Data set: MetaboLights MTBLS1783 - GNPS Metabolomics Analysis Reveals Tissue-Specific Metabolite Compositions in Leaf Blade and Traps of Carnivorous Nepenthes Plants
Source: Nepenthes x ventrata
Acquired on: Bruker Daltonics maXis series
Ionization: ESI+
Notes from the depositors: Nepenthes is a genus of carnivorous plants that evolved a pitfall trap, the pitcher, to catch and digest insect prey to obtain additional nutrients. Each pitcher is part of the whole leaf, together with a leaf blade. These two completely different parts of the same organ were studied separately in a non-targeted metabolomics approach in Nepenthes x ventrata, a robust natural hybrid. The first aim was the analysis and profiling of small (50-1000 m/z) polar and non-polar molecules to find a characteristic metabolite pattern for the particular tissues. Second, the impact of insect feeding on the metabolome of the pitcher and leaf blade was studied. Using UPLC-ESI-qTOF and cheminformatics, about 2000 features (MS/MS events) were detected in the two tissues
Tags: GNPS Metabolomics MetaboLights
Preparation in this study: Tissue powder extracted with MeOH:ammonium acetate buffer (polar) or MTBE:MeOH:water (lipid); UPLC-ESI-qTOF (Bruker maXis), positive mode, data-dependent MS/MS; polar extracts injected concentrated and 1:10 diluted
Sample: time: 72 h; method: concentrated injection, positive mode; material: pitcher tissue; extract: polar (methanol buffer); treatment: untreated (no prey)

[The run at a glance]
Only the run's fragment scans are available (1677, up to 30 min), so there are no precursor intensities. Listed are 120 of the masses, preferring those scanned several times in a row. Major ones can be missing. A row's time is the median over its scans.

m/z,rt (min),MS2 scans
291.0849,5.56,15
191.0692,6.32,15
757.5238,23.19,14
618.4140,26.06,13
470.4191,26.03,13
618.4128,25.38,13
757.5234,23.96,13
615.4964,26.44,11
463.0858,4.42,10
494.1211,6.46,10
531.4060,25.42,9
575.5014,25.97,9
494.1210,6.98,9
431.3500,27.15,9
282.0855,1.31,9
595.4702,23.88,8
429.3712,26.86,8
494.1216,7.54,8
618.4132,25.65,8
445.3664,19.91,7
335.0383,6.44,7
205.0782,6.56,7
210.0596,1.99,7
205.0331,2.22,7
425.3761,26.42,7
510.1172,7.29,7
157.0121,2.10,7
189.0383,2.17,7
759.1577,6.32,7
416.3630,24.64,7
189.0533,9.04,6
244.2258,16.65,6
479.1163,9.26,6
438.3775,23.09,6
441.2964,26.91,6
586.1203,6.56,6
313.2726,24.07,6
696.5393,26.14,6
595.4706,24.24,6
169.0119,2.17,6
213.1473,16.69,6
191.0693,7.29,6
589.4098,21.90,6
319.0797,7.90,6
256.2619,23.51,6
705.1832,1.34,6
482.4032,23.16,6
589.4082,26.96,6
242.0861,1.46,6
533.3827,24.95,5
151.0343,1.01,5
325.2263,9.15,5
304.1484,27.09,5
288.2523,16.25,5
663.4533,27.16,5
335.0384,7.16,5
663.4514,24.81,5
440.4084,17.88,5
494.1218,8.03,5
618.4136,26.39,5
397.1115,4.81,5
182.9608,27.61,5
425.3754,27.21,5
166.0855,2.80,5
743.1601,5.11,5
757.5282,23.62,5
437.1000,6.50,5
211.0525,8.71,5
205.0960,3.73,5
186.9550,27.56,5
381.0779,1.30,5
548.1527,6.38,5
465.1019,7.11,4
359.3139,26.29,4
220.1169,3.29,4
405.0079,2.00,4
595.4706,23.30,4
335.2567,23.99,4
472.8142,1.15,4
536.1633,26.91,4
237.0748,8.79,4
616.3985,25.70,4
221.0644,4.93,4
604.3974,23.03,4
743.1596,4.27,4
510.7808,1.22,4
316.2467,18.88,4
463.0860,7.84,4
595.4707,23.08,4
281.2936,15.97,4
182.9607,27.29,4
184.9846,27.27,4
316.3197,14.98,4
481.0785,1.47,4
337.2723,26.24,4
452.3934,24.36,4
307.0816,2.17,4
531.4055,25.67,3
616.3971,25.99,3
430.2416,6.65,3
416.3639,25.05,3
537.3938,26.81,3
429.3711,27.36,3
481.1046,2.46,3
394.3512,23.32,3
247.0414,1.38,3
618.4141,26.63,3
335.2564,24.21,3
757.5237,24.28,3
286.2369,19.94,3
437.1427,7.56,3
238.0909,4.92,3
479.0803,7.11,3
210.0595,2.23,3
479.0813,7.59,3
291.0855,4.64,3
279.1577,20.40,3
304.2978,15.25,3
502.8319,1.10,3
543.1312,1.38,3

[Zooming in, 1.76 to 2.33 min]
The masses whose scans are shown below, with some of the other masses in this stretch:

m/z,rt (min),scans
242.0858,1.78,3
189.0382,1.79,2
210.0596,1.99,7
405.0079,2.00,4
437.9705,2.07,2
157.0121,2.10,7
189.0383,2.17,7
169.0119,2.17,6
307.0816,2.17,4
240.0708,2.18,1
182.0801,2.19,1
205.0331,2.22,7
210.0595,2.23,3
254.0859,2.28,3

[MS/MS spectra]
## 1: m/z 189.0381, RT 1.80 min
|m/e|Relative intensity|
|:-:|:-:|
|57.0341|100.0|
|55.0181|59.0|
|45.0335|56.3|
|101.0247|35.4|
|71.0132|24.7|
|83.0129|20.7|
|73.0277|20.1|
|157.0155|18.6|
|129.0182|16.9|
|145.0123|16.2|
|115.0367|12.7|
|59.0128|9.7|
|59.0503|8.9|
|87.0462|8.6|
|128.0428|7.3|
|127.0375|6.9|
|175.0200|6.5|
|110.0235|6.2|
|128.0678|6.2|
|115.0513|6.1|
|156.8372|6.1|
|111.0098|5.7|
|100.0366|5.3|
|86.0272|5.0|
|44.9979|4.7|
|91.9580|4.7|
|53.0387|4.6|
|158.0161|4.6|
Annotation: C7H9O6+; most likely C7H8O6 as [M+H]+. No structure assigned. Confidence 0.91.
Assigned peaks:
- 145.0123 C5H5O5+ (loss of C2H4O)
- 129.0182 C5H5O4+ (loss of C2H4O2)
- 83.0129 C4H3O2+
- 73.0277 C3H5O2+
- 71.0132 C3H3O2+
- 59.0128 C2H3O2+
- 57.0341 C3H5O+
- 55.0181 C3H3O+
- 53.0387 C4H5+
- 45.0335 C2H5O+
- 44.9979 CHO2+
Structure candidates for C7H8O6 [M+H]+, most likely first:
- 5-(1-hydroxy-2-methoxyethyl)oxolane-2,3,4-trione, COCC(O)C1OC(=O)C(=O)C1=O: 0.05
- COC1=C(O)C(=O)OC1C(=O)CO (in silico): 0.04
- COC(=O)C1OC(=O)C(O)=C1OC (in silico): 0.04
- something else: 0.87

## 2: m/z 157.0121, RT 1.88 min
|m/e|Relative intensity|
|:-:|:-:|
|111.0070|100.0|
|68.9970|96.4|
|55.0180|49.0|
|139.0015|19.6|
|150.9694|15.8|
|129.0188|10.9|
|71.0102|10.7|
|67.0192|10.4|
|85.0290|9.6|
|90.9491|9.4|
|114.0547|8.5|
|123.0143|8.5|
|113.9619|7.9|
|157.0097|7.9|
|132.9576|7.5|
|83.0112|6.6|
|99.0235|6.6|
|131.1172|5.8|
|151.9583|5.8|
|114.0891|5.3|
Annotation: Ion formula C6H5O5+; adduct and structure open. May be an in-source fragment. Confidence 1.00.
Assigned peaks:
- 129.0188 C5H5O4+ (loss of CO)
- 111.0070 C5H3O3+ (loss of CH2O2)
- 85.0290 C4H5O2+ (loss of C2O3)
- 68.9970 C3HO2+ (loss of C3H4O3)
- 55.0180 C3H3O+

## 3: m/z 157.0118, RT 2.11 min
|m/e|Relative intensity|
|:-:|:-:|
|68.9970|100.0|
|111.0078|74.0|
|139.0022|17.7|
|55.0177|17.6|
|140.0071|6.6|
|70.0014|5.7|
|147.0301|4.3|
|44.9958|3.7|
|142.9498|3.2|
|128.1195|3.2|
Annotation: C6H5O5+; most likely C6H4O5 as [M+H]+. No structure assigned. Confidence 0.97.
Assigned peaks:
- 111.0078 C5H3O3+ (loss of CH2O2)
- 68.9970 C3HO2+ (loss of C3H4O3)
- 55.0177 C3H3O+
Structure candidates for C6H4O5 [M+H]+, most likely first:
- 4-hydroxy-6-oxopyran-2-carboxylic acid, O=C(O)c1cc(O)cc(=O)o1: 0.09
- 2-hydroxy-6-oxopyran-4-carboxylic acid, O=C(O)c1cc(O)oc(=O)c1: 0.09
- 4-hydroxy-6-oxopyran-3-carboxylic acid, O=C(O)c1coc(=O)cc1O: 0.06
- something else: 0.76

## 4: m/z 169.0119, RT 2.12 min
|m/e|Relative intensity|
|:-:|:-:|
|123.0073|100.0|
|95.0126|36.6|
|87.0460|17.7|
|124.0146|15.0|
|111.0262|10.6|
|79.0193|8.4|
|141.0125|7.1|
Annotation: Ion formula C7H5O5+; adduct and structure open. Confidence 1.00.
Assigned peaks:
- 124.0146 C6H4O3+•
- 95.0126 C5H3O2+ (loss of C2H2O3)

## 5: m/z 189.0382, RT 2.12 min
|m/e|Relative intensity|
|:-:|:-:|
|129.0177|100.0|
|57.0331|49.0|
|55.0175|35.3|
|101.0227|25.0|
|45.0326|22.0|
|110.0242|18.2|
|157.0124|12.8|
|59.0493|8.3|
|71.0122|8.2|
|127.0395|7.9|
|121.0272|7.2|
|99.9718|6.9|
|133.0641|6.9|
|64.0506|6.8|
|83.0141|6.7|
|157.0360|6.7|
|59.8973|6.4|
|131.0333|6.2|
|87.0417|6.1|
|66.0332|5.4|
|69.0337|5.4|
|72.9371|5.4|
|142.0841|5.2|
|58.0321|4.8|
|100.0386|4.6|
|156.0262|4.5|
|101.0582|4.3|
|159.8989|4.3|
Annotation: Ion formula C7H9O6+; adduct and structure open. Confidence 0.99.
Assigned peaks:
- 157.0124 C6H5O5+ (loss of CH4O)
- 131.0333 C5H7O4+ (loss of C2H2O2)
- 129.0177 C5H5O4+ (loss of C2H4O2)
- 127.0395 C6H7O3+ (loss of CH2O3)
- 101.0227 C4H5O3+ (loss of C3H4O3)
- 71.0122 C3H3O2+
- 69.0337 C4H5O+
- 59.0493 C3H7O+
- 57.0331 C3H5O+
- 55.0175 C3H3O+
- 45.0326 C2H5O+

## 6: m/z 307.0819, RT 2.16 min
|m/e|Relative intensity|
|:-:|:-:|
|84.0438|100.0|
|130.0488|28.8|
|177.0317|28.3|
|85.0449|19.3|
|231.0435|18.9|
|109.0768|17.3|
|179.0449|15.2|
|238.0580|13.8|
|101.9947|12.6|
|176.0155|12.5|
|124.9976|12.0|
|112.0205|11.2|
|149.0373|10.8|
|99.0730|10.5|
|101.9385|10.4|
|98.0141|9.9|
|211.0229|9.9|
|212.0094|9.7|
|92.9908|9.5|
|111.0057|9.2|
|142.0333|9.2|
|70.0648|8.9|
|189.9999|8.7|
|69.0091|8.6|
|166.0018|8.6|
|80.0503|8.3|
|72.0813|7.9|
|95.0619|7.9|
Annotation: Small ions: 109.0768 C6H9N2+, 84.0438 C4H6NO+, 72.0813 C4H10N+, 70.0648 C4H8N+, 69.0091 C2HN2O+. Formula: undetermined. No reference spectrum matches.

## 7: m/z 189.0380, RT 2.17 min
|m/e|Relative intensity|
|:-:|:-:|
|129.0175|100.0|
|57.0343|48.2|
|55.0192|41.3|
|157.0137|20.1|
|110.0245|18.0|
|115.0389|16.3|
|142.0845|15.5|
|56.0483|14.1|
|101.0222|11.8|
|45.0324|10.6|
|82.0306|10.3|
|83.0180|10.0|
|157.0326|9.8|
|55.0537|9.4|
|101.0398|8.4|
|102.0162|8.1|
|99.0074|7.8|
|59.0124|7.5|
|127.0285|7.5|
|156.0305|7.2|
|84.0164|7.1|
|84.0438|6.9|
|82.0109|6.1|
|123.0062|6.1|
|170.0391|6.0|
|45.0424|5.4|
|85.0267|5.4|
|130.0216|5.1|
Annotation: C7H9O6+; most likely C7H8O6 as [M+H]+. No structure assigned. Confidence 0.78.
Assigned peaks:
- 157.0137 C6H5O5+ (loss of CH4O)
- 129.0175 C5H5O4+ (loss of C2H4O2)
- 115.0389 C5H7O3+ (loss of C2H2O3)
- 101.0222 C4H5O3+ (loss of C3H4O3)
- 99.0074 C4H3O3+ (loss of C3H6O3)
- 59.0124 C2H3O2+
- 57.0343 C3H5O+
- 55.0537 C4H7+
Structure candidates for C7H8O6 [M+H]+, most likely first:
- 2-[[5-(2-oxoethoxy)-1,3-dioxol-4-yl]oxy]acetaldehyde, O=CCOC1=C(OCC=O)OCO1: 0.20
- 2-(methoxycarbonylmethyl)but-2-enedioic acid, COC(=O)CC(=CC(=O)O)C(=O)O: 0.04
- something else: 0.76

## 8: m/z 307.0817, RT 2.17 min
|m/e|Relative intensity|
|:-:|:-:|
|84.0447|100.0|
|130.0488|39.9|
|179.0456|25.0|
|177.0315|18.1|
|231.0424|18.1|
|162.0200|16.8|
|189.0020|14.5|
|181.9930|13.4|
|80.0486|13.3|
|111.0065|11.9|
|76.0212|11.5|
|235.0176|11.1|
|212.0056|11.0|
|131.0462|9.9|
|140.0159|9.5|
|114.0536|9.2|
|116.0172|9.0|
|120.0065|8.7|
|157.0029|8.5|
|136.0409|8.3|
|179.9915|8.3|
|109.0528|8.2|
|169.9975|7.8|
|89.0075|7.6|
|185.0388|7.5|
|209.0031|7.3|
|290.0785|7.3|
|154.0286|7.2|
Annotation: Small ions: 111.0065 C5H3O3+, 84.0447 C4H6NO+, 80.0486 C5H6N+. Formula: undetermined. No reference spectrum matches.

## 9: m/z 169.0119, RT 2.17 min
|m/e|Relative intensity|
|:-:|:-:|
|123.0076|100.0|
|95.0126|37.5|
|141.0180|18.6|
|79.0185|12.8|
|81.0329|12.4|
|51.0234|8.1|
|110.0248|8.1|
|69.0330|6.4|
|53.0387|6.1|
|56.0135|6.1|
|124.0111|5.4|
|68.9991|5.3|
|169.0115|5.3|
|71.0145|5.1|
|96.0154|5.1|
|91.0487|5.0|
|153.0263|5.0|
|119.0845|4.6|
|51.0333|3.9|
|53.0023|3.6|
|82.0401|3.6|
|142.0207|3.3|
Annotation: C7H5O5+; most likely C7H4O5 as [M+H]+. No structure assigned. Confidence 0.86.
Assigned peaks:
- 169.0115 C7H5O5+ precursor
- 141.0180 C6H5O4+ (loss of CO)
- 95.0126 C5H3O2+ (loss of C2H2O3)
- 81.0329 C5H5O+ (loss of C2O4)
- 79.0185 C5H3O+ (loss of C2H2O4)
- 69.0330 C4H5O+ (loss of C3O4)
- 53.0387 C4H5+
- 51.0234 C4H3+
Structure candidates for C7H4O5 [M+H]+, most likely first:
- 6-hydroxy-3,4-dioxocyclohexa-1,5-diene-1-carboxylic acid, O=C(O)C1=CC(=O)C(=O)C=C1O: 0.09
- O=C(O)c1ccc(O)c2ooc12: 0.08
- 6-formyl-4-oxopyran-2-carboxylic acid, O=Cc1cc(=O)cc(C(=O)O)o1: 0.03
- 3-(2,5-dioxofuran-3-yl)prop-2-enoic acid, O=C(O)C=CC1=CC(=O)OC1=O: 0.03
- something else: 0.77

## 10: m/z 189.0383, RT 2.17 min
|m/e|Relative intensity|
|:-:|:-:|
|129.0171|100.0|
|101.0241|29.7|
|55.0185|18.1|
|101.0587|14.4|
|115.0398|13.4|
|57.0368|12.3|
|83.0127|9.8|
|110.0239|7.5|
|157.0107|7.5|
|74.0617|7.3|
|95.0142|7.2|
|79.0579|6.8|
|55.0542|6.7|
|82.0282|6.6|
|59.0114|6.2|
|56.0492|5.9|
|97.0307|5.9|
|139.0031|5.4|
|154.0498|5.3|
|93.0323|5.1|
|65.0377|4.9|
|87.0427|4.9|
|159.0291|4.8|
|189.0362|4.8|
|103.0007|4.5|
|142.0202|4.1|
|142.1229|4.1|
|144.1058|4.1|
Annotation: C7H9O6+; most likely C7H8O6 as [M+H]+. No structure assigned. Confidence 0.75.
Assigned peaks:
- 159.0291 C6H7O5+ (loss of CH2O)
- 129.0171 C5H5O4+ (loss of C2H4O2)
- 101.0587 C5H9O2+ (loss of C2O4)
- 101.0241 C4H5O3+ (loss of C3H4O3)
- 83.0127 C4H3O2+
- 65.0377 C5H5+
- 55.0542 C4H7+
- 55.0185 C3H3O+
Structure candidates for C7H8O6 [M+H]+, most likely first:
- 5-(1-hydroxy-2-methoxyethyl)oxolane-2,3,4-trione, COCC(O)C1OC(=O)C(=O)C1=O: 0.10
- 2-[[5-(2-oxoethoxy)-1,3-dioxol-4-yl]oxy]acetaldehyde, O=CCOC1=C(OCC=O)OCO1: 0.07
- 3-hydroperoxy-4-prop-2-enoyloxybut-3-enoic acid, C=CC(=O)OC=C(CC(=O)O)OO: 0.06
- something else: 0.77

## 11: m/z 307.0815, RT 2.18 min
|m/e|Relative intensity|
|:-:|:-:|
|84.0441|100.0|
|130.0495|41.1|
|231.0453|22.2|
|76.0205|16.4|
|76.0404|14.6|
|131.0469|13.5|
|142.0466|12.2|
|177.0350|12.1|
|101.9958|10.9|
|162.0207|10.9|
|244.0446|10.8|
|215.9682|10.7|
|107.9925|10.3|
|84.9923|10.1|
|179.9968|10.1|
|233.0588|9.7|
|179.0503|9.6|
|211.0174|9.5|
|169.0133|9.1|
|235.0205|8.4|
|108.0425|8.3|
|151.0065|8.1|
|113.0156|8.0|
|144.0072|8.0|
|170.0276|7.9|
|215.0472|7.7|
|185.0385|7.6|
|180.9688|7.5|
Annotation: Small ions: 130.0495 C5H8NO3+, 84.0441 C4H6NO+. Formula: undetermined. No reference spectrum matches.

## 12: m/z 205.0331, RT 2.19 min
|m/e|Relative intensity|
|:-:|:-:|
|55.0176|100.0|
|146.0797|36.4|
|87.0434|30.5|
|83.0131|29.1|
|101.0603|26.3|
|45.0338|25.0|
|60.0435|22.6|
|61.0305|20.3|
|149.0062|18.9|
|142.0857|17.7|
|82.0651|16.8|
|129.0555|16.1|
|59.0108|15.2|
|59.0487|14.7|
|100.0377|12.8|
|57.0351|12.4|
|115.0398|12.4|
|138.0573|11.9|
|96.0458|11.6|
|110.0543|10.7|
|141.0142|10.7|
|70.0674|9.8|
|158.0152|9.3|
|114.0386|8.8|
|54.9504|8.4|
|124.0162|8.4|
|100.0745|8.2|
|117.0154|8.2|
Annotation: Ion formula C7H9O7+; adduct and structure open.

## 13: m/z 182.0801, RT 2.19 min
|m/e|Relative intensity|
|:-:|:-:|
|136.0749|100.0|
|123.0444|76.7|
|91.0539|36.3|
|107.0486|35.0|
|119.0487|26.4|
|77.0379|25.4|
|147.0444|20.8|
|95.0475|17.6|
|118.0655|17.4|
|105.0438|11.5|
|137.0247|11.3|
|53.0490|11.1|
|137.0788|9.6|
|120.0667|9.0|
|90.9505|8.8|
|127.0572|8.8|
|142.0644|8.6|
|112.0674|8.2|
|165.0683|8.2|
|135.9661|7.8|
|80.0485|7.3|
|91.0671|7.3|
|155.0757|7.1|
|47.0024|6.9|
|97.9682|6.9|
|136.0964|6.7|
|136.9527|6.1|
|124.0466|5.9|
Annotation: Formula C9H11NO3, ion [M+H]+. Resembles Tyrosine (NC(Cc1ccc(O)cc1)C(=O)O) but not peak for peak; possibly an isomer.
Assigned peaks:
- 147.0444 C9H7O2+ (loss of H2O + NH3)
- 136.0749 C8H10NO+ (loss of CH2O2)
- 123.0444 C7H7O2+ (loss of C2H5NO)
- 119.0487 C8H7O+ (loss of CH5NO2)
- 118.0655 C8H8N+ (loss of CH2O2 + H2O)
- 107.0486 C7H7O+ (loss of C2H5NO2)
- 91.0539 C7H7+ (loss of C2H5NO3)
- 77.0379 C6H5+

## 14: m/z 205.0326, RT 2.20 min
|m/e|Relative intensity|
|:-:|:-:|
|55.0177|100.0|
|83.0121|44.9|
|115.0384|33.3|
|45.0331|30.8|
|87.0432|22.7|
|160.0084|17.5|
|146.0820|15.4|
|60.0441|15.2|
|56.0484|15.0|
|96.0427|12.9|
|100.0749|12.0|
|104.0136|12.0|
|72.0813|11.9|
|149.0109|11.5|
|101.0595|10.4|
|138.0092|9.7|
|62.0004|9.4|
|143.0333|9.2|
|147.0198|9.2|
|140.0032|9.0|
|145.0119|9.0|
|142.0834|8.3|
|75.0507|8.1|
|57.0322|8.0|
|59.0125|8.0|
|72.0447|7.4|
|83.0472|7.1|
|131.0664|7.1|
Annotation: Tentative composition C7H9O7+. Confidence 0.57.
Assigned peaks:
- 145.0119 C5H5O5+ (loss of C2H4O2)
- 143.0333 C6H7O4+ (loss of CH2O3)
- 115.0384 C5H7O3+ (loss of C2H2O4)
- 87.0432 C4H7O2+
- 83.0121 C4H3O2+
- 59.0125 C2H3O2+
- 55.0177 C3H3O+
- 45.0331 C2H5O+

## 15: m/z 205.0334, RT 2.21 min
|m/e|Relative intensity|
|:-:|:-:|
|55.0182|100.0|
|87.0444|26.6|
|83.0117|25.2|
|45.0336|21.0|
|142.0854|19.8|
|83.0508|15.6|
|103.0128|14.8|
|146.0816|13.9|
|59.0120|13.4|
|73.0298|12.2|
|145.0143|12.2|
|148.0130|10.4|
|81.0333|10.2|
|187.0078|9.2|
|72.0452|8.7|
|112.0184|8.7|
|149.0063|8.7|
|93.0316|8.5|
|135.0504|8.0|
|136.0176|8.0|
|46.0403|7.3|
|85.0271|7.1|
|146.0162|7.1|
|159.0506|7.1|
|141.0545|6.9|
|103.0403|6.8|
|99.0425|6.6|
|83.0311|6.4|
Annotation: Ion formula C7H9O7+; adduct and structure open. Confidence 0.93.
Assigned peaks:
- 87.0444 C4H7O2+
- 83.0117 C4H3O2+
- 81.0333 C5H5O+
- 59.0120 C2H3O2+
- 55.0182 C3H3O+
- 45.0336 C2H5O+

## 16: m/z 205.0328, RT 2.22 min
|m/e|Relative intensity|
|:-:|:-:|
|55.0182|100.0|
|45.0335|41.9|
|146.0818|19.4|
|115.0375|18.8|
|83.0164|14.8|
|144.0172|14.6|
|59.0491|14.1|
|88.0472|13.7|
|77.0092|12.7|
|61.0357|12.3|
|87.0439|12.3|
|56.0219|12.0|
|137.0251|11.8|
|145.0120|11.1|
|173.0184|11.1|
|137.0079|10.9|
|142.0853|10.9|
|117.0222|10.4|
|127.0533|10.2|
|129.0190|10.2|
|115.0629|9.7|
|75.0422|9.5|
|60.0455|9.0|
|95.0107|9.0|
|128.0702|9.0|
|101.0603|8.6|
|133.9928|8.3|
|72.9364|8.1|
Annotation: Tentative composition C7H9O7+. Confidence 0.83.
Assigned peaks:
- 145.0120 C5H5O5+ (loss of C2H4O2)
- 137.0079 C3H5O6+ (loss of C4H4O)
- 87.0439 C4H7O2+
- 59.0491 C3H7O+
- 55.0182 C3H3O+
- 45.0335 C2H5O+

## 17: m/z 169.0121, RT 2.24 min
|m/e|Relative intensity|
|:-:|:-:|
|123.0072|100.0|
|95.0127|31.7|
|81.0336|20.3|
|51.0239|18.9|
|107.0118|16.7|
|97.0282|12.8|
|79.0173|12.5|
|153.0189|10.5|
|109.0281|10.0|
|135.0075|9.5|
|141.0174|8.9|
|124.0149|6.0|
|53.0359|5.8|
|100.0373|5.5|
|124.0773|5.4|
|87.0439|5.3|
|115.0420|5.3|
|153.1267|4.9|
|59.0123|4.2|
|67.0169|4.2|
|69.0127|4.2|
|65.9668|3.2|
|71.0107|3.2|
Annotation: Ion formula C7H5O5+; adduct and structure open. Confidence 1.00.
Assigned peaks:
- 141.0174 C6H5O4+ (loss of CO)
- 97.0282 C5H5O2+ (loss of C2O3)
- 95.0127 C5H3O2+ (loss of C2H2O3)
- 81.0336 C5H5O+ (loss of C2O4)
- 79.0173 C5H3O+ (loss of C2H2O4)
- 67.0169 C4H3O+

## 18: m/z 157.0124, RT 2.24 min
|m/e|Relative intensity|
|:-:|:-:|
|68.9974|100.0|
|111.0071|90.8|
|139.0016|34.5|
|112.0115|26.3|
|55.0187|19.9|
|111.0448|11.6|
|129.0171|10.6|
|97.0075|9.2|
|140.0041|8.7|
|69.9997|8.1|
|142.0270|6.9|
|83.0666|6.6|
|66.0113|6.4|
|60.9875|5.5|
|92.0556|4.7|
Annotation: Ion formula C6H5O5+; adduct and structure open. May be an in-source fragment. Confidence 1.00.
Assigned peaks:
- 129.0171 C5H5O4+ (loss of CO)
- 111.0071 C5H3O3+ (loss of CH2O2)
- 68.9974 C3HO2+ (loss of C3H4O3)
- 55.0187 C3H3O+

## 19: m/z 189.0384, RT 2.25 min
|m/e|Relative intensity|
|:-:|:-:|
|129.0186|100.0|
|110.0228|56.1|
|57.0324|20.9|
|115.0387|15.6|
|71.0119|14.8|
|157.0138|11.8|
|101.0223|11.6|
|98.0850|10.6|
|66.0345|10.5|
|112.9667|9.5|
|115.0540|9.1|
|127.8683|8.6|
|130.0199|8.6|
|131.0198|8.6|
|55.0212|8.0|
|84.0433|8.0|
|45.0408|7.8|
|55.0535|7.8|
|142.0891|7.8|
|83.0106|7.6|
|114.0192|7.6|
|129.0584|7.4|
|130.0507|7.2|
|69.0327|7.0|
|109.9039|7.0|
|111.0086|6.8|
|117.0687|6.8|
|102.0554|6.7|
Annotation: C7H9O6+; most likely C7H8O6 as [M+H]+. No structure assigned. Confidence 0.82.
Assigned peaks:
- 157.0138 C6H5O5+ (loss of CH4O)
- 129.0186 C5H5O4+ (loss of C2H4O2)
- 115.0387 C5H7O3+ (loss of C2H2O3)
- 101.0223 C4H5O3+ (loss of C3H4O3)
- 71.0119 C3H3O2+
- 69.0327 C4H5O+
- 57.0324 C3H5O+
- 55.0535 C4H7+
Structure candidates for C7H8O6 [M+H]+, most likely first:
- methyl 5-hydroxy-3,4-dioxooxane-2-carboxylate, COC(=O)C1OCC(O)C(=O)C1=O: 0.14
- 5-(1-hydroxy-2-methoxyethyl)oxolane-2,3,4-trione, COCC(O)C1OC(=O)C(=O)C1=O: 0.06
- 2-(methoxycarbonylmethyl)but-2-enedioic acid, COC(=O)CC(=CC(=O)O)C(=O)O: 0.04
- 6-methoxy-2,5,6-trioxohexanoic acid, COC(=O)C(=O)CCC(=O)C(=O)O: 0.04
- something else: 0.72

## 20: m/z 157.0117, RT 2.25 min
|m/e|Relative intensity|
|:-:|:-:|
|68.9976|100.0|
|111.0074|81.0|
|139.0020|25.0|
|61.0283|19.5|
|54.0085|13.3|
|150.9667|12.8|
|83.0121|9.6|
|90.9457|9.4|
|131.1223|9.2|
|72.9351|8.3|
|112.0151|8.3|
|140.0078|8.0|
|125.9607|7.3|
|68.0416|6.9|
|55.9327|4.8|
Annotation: Ion formula C6H5O5+; adduct and structure open. May be an in-source fragment. Confidence 1.00.
Assigned peaks:
- 111.0074 C5H3O3+ (loss of CH2O2)
- 83.0121 C4H3O2+ (loss of C2H2O3)
- 68.9976 C3HO2+ (loss of C3H4O3)

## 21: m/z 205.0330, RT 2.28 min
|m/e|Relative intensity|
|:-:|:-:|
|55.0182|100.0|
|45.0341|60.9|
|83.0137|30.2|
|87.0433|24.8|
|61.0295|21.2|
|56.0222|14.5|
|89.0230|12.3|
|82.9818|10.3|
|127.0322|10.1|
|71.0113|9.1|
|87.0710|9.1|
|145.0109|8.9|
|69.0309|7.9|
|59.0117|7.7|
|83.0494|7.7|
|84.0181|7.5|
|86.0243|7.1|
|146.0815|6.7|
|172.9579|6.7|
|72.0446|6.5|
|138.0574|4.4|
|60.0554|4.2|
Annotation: C7H9O7+; most likely C7H8O7 as [M+H]+. No structure assigned. This scan alone may not settle the call. Confidence 0.70.
Assigned peaks:
- 89.0230 C3H5O3+
- 87.0433 C4H7O2+
- 83.0494 C5H7O+
- 59.0117 C2H3O2+
- 55.0182 C3H3O+
- 45.0341 C2H5O+

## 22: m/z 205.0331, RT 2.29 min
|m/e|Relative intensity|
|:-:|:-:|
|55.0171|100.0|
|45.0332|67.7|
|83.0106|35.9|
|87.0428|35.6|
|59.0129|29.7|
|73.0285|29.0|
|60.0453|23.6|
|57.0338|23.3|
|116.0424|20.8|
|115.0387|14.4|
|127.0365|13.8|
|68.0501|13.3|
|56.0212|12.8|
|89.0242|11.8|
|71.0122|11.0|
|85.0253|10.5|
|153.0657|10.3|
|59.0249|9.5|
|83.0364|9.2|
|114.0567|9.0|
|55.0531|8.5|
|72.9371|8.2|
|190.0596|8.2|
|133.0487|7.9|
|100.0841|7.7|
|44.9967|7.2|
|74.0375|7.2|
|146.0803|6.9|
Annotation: C7H9O7+; most likely C7H8O7 as [M+H]+. No structure assigned. Confidence 0.75.
Assigned peaks:
- 133.0487 C5H9O4+ (loss of C2O3)
- 115.0387 C5H7O3+ (loss of C2H2O4)
- 73.0285 C3H5O2+
- 71.0122 C3H3O2+
- 59.0129 C2H3O2+
- 57.0338 C3H5O+
- 55.0171 C3H3O+
- 45.0332 C2H5O+
- 44.9967 CHO2+

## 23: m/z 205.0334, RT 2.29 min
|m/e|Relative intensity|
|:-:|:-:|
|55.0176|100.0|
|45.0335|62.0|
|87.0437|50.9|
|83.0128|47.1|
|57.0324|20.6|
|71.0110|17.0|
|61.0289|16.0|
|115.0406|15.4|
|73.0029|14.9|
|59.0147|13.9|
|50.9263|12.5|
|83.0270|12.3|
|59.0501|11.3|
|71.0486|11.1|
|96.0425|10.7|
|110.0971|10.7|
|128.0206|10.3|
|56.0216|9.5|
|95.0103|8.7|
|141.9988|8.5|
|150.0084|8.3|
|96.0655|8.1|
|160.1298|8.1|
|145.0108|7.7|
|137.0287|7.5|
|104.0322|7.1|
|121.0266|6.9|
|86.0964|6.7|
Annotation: C7H9O7+; most likely C7H8O7 as [M+H]+. No structure assigned. This scan alone may not settle the call. Confidence 0.70.
Assigned peaks:
- 87.0437 C4H7O2+
- 83.0128 C4H3O2+
- 71.0486 C4H7O+
- 61.0289 C2H5O2+
- 55.0176 C3H3O+
- 45.0335 C2H5O+

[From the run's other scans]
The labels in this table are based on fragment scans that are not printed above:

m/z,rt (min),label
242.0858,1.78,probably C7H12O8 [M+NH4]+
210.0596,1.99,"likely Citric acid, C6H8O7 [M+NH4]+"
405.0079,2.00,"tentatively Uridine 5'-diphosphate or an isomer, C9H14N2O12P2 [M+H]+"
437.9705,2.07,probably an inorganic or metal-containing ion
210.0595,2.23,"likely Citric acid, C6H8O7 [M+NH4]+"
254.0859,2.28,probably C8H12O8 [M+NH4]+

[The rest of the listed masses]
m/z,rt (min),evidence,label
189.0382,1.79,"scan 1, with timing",probably [M+H-2H2O]+ of the molecule that gives 242.0858 (C7H12O8)
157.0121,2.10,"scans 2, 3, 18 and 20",probably C6H4O5 [M+H]+
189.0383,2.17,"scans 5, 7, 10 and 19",probably C7H8O6 [M+H]+
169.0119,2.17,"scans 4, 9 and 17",probably C7H4O5 [M+H]+
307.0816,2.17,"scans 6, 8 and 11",not assigned
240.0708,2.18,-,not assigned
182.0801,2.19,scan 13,"tentatively Tyrosine or an isomer, C9H11NO3 [M+H]+"
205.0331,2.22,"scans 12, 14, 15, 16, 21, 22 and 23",probably C7H8O7 [M+H]+

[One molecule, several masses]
- At 1.78 min, 2 masses probably come from one molecule, C7H12O8: 242.0858 [M+NH4]+ and 189.0382 [M+H-2H2O]+.